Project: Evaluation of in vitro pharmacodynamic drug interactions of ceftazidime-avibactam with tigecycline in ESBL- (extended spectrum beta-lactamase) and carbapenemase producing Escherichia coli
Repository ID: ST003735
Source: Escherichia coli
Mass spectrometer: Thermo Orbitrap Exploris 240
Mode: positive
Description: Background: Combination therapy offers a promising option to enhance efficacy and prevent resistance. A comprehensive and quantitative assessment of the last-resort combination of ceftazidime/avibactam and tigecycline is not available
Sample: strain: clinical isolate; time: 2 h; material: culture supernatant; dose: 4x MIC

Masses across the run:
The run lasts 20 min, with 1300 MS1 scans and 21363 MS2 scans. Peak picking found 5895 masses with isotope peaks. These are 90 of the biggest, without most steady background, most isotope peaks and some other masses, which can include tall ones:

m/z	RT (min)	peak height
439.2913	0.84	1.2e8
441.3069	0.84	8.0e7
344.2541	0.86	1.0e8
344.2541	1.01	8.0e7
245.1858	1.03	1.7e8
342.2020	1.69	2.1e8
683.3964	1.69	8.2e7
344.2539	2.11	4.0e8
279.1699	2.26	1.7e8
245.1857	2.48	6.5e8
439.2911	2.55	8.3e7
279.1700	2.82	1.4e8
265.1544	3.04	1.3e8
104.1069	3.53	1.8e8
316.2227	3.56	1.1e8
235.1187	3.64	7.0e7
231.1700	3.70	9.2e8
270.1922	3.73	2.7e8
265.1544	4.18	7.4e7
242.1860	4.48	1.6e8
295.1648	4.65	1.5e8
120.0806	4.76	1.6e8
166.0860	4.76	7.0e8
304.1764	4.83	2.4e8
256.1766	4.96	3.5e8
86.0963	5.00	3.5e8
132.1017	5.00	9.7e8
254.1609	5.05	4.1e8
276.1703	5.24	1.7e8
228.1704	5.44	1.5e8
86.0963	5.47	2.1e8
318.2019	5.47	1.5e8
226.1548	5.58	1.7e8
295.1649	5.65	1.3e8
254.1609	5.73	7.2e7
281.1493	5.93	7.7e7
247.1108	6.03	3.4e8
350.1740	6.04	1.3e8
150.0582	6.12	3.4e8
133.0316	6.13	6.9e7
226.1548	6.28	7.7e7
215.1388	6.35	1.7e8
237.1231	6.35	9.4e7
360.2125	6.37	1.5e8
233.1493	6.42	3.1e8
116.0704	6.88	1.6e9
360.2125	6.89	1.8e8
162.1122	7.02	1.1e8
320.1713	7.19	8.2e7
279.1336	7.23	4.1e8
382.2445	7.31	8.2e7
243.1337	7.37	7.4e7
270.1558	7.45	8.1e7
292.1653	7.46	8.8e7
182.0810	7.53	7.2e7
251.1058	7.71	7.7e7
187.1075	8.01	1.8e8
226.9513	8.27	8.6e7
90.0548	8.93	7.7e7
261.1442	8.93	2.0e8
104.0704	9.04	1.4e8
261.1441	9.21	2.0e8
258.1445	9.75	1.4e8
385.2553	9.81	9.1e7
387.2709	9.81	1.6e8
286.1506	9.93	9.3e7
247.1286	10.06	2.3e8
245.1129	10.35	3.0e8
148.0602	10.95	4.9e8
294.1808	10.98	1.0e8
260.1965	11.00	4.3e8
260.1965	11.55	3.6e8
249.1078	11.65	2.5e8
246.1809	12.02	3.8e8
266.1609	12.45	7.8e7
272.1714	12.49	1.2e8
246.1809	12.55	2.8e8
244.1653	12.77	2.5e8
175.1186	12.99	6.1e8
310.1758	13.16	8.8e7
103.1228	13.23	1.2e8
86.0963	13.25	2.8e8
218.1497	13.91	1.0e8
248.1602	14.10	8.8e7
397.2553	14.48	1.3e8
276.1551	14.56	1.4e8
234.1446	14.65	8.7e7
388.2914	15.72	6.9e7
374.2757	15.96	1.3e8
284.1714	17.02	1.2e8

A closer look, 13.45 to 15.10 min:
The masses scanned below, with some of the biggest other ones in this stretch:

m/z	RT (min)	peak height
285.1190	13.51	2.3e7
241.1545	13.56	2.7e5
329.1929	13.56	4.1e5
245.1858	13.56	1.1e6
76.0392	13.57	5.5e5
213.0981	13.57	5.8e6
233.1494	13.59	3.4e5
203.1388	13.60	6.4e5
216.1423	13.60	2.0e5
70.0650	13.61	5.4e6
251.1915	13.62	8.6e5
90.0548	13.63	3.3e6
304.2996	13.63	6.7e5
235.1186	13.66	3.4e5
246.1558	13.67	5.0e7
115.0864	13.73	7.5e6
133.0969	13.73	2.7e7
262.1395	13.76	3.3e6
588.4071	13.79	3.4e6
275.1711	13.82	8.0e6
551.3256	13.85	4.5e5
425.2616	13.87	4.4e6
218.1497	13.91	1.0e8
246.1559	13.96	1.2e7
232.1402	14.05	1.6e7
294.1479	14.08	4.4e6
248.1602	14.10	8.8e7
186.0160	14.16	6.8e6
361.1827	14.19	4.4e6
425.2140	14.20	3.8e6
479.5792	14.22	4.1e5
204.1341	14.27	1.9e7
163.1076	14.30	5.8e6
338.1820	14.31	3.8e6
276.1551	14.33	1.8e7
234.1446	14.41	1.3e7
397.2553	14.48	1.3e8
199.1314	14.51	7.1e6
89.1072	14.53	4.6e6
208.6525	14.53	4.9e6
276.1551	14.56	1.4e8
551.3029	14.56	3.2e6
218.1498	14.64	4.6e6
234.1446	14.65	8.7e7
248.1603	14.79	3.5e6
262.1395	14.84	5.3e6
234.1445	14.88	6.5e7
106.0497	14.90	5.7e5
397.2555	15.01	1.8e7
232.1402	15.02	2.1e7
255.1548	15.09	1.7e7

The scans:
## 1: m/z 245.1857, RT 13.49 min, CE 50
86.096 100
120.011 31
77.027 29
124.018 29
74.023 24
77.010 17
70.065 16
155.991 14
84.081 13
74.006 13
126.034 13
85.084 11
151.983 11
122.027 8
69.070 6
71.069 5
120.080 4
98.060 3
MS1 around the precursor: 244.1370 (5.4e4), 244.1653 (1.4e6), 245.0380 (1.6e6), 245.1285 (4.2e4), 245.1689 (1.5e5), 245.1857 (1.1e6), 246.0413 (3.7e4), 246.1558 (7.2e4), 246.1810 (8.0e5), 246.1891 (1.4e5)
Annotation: Ion formula probably C12H25N2O3+. The spectrum may be mixed.

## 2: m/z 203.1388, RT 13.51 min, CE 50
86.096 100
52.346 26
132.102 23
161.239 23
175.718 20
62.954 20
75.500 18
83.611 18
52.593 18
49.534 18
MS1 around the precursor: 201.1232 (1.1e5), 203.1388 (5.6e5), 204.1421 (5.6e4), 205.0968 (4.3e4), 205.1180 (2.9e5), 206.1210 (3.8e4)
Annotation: Ion C9H19N2O3+, likely [M+H]+ of C9H18N2O3; structure open. Some main peaks are unassigned, so the spectrum may be mixed.

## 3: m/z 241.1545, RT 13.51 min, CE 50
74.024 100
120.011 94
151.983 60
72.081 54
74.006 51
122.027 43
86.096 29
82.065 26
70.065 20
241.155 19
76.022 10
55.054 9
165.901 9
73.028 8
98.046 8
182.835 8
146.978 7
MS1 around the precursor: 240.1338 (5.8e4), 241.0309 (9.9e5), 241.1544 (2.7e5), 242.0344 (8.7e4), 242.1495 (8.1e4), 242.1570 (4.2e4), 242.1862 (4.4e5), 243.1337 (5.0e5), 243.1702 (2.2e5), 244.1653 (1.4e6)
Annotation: Ion formula probably C12H21N2O3+. Some main peaks are unassigned, so the spectrum may be mixed. The spectrum may be mixed.

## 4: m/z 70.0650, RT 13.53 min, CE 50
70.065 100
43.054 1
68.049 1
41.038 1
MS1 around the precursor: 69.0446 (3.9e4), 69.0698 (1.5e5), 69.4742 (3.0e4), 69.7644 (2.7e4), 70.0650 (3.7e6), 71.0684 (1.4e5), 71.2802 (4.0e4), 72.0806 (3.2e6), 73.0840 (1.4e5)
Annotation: Ion formula C4H8N+; adduct and structure open. Estimated probability 0.99.
Peak assignments:
- 70.065 C4H8N+ (precursor)
- 43.054 C3H7+ (HCN lost)
- 41.038 C3H5+ (CH3N lost)

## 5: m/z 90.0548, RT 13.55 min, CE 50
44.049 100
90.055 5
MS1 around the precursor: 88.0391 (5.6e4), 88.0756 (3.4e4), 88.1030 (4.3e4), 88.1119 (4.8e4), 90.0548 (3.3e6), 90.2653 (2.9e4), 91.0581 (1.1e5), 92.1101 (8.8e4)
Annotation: [M+H]+ of C3H7NO2; best candidate, uncertain: Alanine, CC(N)C(=O)O. Estimated probability 0.51. Likely class: Carboxylic acids and derivatives.
Peak assignments:
- 90.055 C3H8NO2+ (precursor)
- 44.049 C2H6N+ (CH2O2 lost)
Structure candidates for C3H7NO2 [M+H]+, most likely first:
- 0.51 Alanine, CC(N)C(=O)O
- 0.13 Sarcosine, CNCC(=O)O
- 0.36 other

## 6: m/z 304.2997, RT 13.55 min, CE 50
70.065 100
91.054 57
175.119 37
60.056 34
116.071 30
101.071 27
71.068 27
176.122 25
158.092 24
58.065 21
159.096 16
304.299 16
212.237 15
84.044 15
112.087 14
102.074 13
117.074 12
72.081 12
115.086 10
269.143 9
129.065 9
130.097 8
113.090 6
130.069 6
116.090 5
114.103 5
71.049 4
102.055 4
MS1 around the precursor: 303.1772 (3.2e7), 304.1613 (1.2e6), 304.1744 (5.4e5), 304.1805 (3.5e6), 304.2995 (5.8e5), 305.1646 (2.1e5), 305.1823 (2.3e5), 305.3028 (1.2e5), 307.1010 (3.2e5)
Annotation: Likely Benzododecinium, CCCCCCCCCCCC[N+](C)(C)Cc1ccccc1 or a close isomer (C21H38N, [M]+). Some main peaks are unassigned, so the spectrum may be mixed. The spectrum may be mixed.

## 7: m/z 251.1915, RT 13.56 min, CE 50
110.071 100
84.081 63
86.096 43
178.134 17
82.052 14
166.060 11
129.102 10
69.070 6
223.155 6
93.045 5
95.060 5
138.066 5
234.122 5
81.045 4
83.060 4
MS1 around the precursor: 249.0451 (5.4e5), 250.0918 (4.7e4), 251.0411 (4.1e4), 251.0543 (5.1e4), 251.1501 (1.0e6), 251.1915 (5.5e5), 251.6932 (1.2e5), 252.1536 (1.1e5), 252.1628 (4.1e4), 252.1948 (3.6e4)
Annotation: Low-mass fragments fit 86.096 C5H12N+. Formula: undetermined. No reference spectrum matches. The spectrum may be mixed.

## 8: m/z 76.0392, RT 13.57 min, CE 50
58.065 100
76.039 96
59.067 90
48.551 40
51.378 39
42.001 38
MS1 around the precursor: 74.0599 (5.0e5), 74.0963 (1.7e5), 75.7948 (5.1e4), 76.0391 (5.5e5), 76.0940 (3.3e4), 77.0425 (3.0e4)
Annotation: Ion formula probably C2H6NO2+. Some main peaks are unassigned, so the spectrum may be mixed.

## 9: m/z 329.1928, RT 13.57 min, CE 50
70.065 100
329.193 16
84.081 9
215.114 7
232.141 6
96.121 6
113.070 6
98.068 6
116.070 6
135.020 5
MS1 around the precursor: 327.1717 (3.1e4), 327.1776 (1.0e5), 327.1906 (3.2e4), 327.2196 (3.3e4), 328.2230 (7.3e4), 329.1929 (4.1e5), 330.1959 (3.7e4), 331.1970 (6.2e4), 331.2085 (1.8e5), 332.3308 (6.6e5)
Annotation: [M+H]+ of C13H24N6O4; a weak lead is Pro-Arg-Gly, NC(N)=NCCCC(NC(=O)C1CCCN1)C(=O)NCC(=O)O or something close to it. Estimated probability 0.66. Likely class: Polypeptides.
Peak assignments:
- 329.193 C13H25N6O4+ (precursor)
- 232.141 C8H18N5O3+ (C5H7NO lost)
- 215.114 C8H15N4O3+
- 116.070 C5H10NO2+
- 113.070 C5H9N2O+
- 84.081 C5H10N+
- 70.065 C4H8N+

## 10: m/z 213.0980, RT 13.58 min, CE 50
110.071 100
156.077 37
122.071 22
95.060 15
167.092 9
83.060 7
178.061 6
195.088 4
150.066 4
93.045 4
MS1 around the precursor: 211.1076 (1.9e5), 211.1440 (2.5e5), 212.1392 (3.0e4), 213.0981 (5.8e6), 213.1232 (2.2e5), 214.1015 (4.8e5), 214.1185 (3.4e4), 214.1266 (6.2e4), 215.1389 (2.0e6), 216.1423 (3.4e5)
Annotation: Likely Gly-his, NCC(=O)NC(Cc1cnc[nH]1)C(=O)O or a close isomer (C8H12N4O3, [M+H]+). Estimated probability 0.76. Likely class: Carboxylic acids and derivatives.
Peak assignments:
- 195.088 C8H11N4O2+ (H2O lost)
- 178.061 C8H8N3O2+ (H2O + NH3 lost)
- 167.092 C7H11N4O+ (CH2O2 lost)
- 156.077 C6H10N3O2+ (C2H3NO lost)
- 150.066 C7H8N3O+ (CH5NO2 lost)
- 122.071 C6H8N3+ (C2H5NO3 lost)
- 110.071 C5H8N3+
- 95.060 C5H7N2+
- 83.060 C4H7N2+

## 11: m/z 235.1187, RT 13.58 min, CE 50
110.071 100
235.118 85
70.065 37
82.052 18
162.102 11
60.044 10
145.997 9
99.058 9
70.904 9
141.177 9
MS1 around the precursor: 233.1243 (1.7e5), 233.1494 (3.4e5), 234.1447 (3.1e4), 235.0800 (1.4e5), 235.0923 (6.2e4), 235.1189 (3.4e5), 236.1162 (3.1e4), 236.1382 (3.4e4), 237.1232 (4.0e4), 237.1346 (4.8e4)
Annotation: Likely Cyclo(his-pro), O=C1C(Cc2cnc[nH]2)N=C(O)C2CCCN12 (C11H14N4O2, [M+H]+). Estimated probability 0.83. Likely class: Carboxylic acids and derivatives.
Peak assignments:
- 235.118 C11H15N4O2+ (precursor)
- 162.102 C9H12N3+ (C2H3NO2 lost)
- 110.071 C5H8N3+ histidine immonium
- 70.065 C4H8N+ pyrrolinium (proline/pyrrolidine immonium)
- 60.044 C2H6NO+
Structure candidates for C11H14N4O2 [M+H]+, most likely first:
- 0.83 Cyclo(his-pro), O=C1C(Cc2cnc[nH]2)N=C(O)C2CCCN12
- 0.17 other

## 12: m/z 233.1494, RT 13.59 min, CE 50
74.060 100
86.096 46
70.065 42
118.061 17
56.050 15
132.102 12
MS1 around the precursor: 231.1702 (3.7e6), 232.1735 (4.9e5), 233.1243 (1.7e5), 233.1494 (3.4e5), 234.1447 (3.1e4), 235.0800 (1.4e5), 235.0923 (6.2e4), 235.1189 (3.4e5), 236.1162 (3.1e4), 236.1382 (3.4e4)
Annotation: Ion C10H21N2O4+, likely [M+H]+ of C10H20N2O4; structure open. Estimated probability 0.94. Likely class: Carboxylic acids and derivatives.
Peak assignments:
- 132.102 C6H14NO2+
- 86.096 C5H12N+
- 74.060 C3H8NO+
- 70.065 C4H8N+
- 56.050 C3H6N+

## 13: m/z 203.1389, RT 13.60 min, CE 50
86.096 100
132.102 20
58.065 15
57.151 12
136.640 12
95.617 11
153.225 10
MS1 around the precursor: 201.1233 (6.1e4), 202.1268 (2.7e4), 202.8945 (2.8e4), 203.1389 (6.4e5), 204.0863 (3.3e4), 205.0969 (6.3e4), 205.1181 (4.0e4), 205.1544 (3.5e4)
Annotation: Ion C9H19N2O3+, likely [M+H]+ of C9H18N2O3; structure open. Estimated probability 0.84. Likely class: Carboxylic acids and derivatives.
Peak assignments:
- 132.102 C6H14NO2+ (C3H5NO lost)
- 86.096 C5H12N+
- 58.065 C3H8N+
Structure candidates for C9H18N2O3 [M+H]+, most likely first:
- 0.34 Ala-Leu, CC(C)CC(NC(=O)C(C)N)C(=O)O
- 0.03 Ala-Ile, CCC(C)C(NC(=O)C(C)N)C(=O)O
- 0.63 other

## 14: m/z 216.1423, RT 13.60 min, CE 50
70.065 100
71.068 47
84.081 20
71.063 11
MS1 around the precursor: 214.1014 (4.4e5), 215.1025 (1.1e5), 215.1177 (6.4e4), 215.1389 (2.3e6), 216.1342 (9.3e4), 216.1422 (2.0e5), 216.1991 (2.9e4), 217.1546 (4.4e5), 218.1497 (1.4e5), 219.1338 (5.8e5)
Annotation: Likely H-Pro-Val-OH, CC(C)C(NC(=O)C1CCCN1)C(=O)O or a close isomer (C10H18N2O3, [M+H]+). Estimated probability 0.73. Likely class: Carboxylic acids and derivatives. The selected precursor is its M+1 isotope peak.

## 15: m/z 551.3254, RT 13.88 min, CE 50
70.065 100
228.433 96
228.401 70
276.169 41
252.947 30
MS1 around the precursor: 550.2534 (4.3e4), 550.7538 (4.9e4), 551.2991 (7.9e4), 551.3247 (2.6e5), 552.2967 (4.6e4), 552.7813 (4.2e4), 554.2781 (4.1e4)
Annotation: Ion formula C20H43N10O8+; adduct and structure open. Another ion of the same compound would help confirm this. Some main peaks are unassigned, so the spectrum may be mixed.

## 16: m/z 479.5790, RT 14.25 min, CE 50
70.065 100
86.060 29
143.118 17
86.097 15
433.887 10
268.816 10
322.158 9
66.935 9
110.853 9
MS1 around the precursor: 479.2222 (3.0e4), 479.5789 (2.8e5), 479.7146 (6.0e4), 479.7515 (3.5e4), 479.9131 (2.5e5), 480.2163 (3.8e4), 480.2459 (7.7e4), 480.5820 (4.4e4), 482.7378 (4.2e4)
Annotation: Low-mass fragments fit 143.118 C7H15N2O+, 86.097 C5H12N+, 86.060 C4H8NO+, 70.065 C4H8N+. Formula: undetermined. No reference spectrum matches. The spectrum may be mixed.

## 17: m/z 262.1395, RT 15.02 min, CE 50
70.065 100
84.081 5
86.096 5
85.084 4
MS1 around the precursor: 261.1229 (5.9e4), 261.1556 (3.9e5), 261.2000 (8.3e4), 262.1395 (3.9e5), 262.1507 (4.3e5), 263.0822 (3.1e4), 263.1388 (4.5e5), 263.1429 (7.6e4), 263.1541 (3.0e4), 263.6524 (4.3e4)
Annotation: [M+H]+ of C10H19N3O5; a weak lead is Alpha-Aspartyl-lysine, NCCCCC(NC(=O)C(N)CC(=O)O)C(=O)O or something close to it. Estimated probability 0.64. Likely class: Carboxylic acids and derivatives. A better scan would help confirm this. The spectrum may be mixed.
Peak assignments:
- 86.096 C5H12N+
- 84.081 C5H10N+
- 70.065 C4H8N+

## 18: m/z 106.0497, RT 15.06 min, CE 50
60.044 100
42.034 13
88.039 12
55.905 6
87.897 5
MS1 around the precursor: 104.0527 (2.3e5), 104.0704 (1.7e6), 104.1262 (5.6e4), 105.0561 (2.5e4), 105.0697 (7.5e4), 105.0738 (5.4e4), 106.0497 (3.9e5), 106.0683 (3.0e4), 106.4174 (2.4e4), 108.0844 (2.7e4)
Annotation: Likely SERINE, NC(CO)C(=O)O (C3H7NO3, [M+H]+). Estimated probability 0.72. Likely class: Carboxylic acids and derivatives.
Peak assignments:
- 88.039 C3H6NO2+ (H2O lost)
- 60.044 C2H6NO+ (CH2O2 lost)
- 42.034 C2H4N+ (CH2O2 + H2O lost)
Structure candidates for C3H7NO3 [M+H]+, most likely first:
- 0.72 SERINE, NC(CO)C(=O)O
- 0.28 other

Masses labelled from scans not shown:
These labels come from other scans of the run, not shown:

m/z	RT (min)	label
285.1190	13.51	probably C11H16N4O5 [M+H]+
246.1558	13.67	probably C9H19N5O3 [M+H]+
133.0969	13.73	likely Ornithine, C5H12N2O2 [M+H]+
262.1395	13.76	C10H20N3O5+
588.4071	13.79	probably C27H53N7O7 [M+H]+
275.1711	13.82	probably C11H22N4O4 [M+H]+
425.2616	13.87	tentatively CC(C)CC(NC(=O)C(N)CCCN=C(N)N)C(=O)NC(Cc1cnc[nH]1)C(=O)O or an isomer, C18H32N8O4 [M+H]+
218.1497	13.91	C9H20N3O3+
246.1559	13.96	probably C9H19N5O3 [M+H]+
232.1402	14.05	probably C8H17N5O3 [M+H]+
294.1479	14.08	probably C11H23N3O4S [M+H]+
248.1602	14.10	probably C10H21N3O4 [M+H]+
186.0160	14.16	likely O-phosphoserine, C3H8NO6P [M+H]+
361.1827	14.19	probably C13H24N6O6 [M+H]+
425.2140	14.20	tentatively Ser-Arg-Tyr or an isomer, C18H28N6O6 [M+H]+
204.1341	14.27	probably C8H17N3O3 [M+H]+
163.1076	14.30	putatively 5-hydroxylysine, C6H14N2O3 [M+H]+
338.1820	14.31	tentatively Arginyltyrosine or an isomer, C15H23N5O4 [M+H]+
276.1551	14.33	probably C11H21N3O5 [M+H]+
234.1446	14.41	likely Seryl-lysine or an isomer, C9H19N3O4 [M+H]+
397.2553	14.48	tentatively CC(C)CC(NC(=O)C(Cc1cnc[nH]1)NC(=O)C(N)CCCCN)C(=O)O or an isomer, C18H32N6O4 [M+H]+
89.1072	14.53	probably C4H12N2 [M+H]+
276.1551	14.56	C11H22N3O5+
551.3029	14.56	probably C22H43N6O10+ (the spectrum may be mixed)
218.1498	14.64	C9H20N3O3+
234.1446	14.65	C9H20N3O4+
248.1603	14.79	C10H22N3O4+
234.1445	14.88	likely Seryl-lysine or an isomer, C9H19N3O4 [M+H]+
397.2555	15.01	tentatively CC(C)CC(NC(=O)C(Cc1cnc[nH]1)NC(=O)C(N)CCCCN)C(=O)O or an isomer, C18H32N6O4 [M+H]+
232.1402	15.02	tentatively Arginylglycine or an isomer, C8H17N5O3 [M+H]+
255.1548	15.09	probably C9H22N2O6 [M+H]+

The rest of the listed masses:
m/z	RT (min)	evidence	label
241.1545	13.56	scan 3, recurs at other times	tentatively C12H21N2O3+ (the spectrum may be mixed) (perhaps background, or a peak's tail)
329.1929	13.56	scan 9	tentatively Pro-Arg-Gly or an isomer, C13H24N6O4 [M+H]+
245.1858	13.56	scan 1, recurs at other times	tentatively C12H25N2O3+ (the spectrum may be mixed) (perhaps background, or a peak's tail)
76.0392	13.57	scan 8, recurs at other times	tentatively C2H6NO2+ (the spectrum may be mixed) (perhaps background, or a peak's tail)
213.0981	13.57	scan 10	likely Gly-his or an isomer, C8H12N4O3 [M+H]+
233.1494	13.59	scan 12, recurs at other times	probably C10H20N2O4 [M+H]+ (perhaps background, or a peak's tail)
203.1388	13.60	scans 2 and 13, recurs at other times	probably C9H18N2O3 [M+H]+ (the spectrum may be mixed) (perhaps background, or a peak's tail)
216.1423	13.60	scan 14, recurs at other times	perhaps an isotope peak of C10H19N2O3+ (perhaps background, or a peak's tail)
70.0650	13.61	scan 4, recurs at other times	C4H8N+ (perhaps background, or a peak's tail)
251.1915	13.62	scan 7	unknown
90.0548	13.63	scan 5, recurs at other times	tentatively Alanine, C3H7NO2 [M+H]+ (perhaps background, or a peak's tail)
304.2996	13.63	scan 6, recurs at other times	likely Benzododecinium or an isomer, C21H38N [M]+ (the spectrum may be mixed), usually a lab contaminant (perhaps background, or a peak's tail)
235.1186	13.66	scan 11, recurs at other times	likely Cyclo(his-pro), C11H14N4O2 [M+H]+ (perhaps background, or a peak's tail)
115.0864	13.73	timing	probably [M+H-H2O]+ of the molecule that gives 133.0969 (likely Ornithine)
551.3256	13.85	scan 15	probably C20H43N10O8+ (the spectrum may be mixed)
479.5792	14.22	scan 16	unknown
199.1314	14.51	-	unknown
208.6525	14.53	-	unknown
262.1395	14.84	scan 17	tentatively Alpha-Aspartyl-lysine or an isomer, C10H19N3O5 [M+H]+ (the spectrum may be mixed)
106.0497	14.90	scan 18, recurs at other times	likely SERINE, C3H7NO3 [M+H]+ (perhaps background, or a peak's tail)

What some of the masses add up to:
- At 13.73 min, 2 masses probably come from one molecule, likely Ornithine (C5H12N2O2): 133.0969 [M+H]+ and 115.0864 [M+H-H2O]+.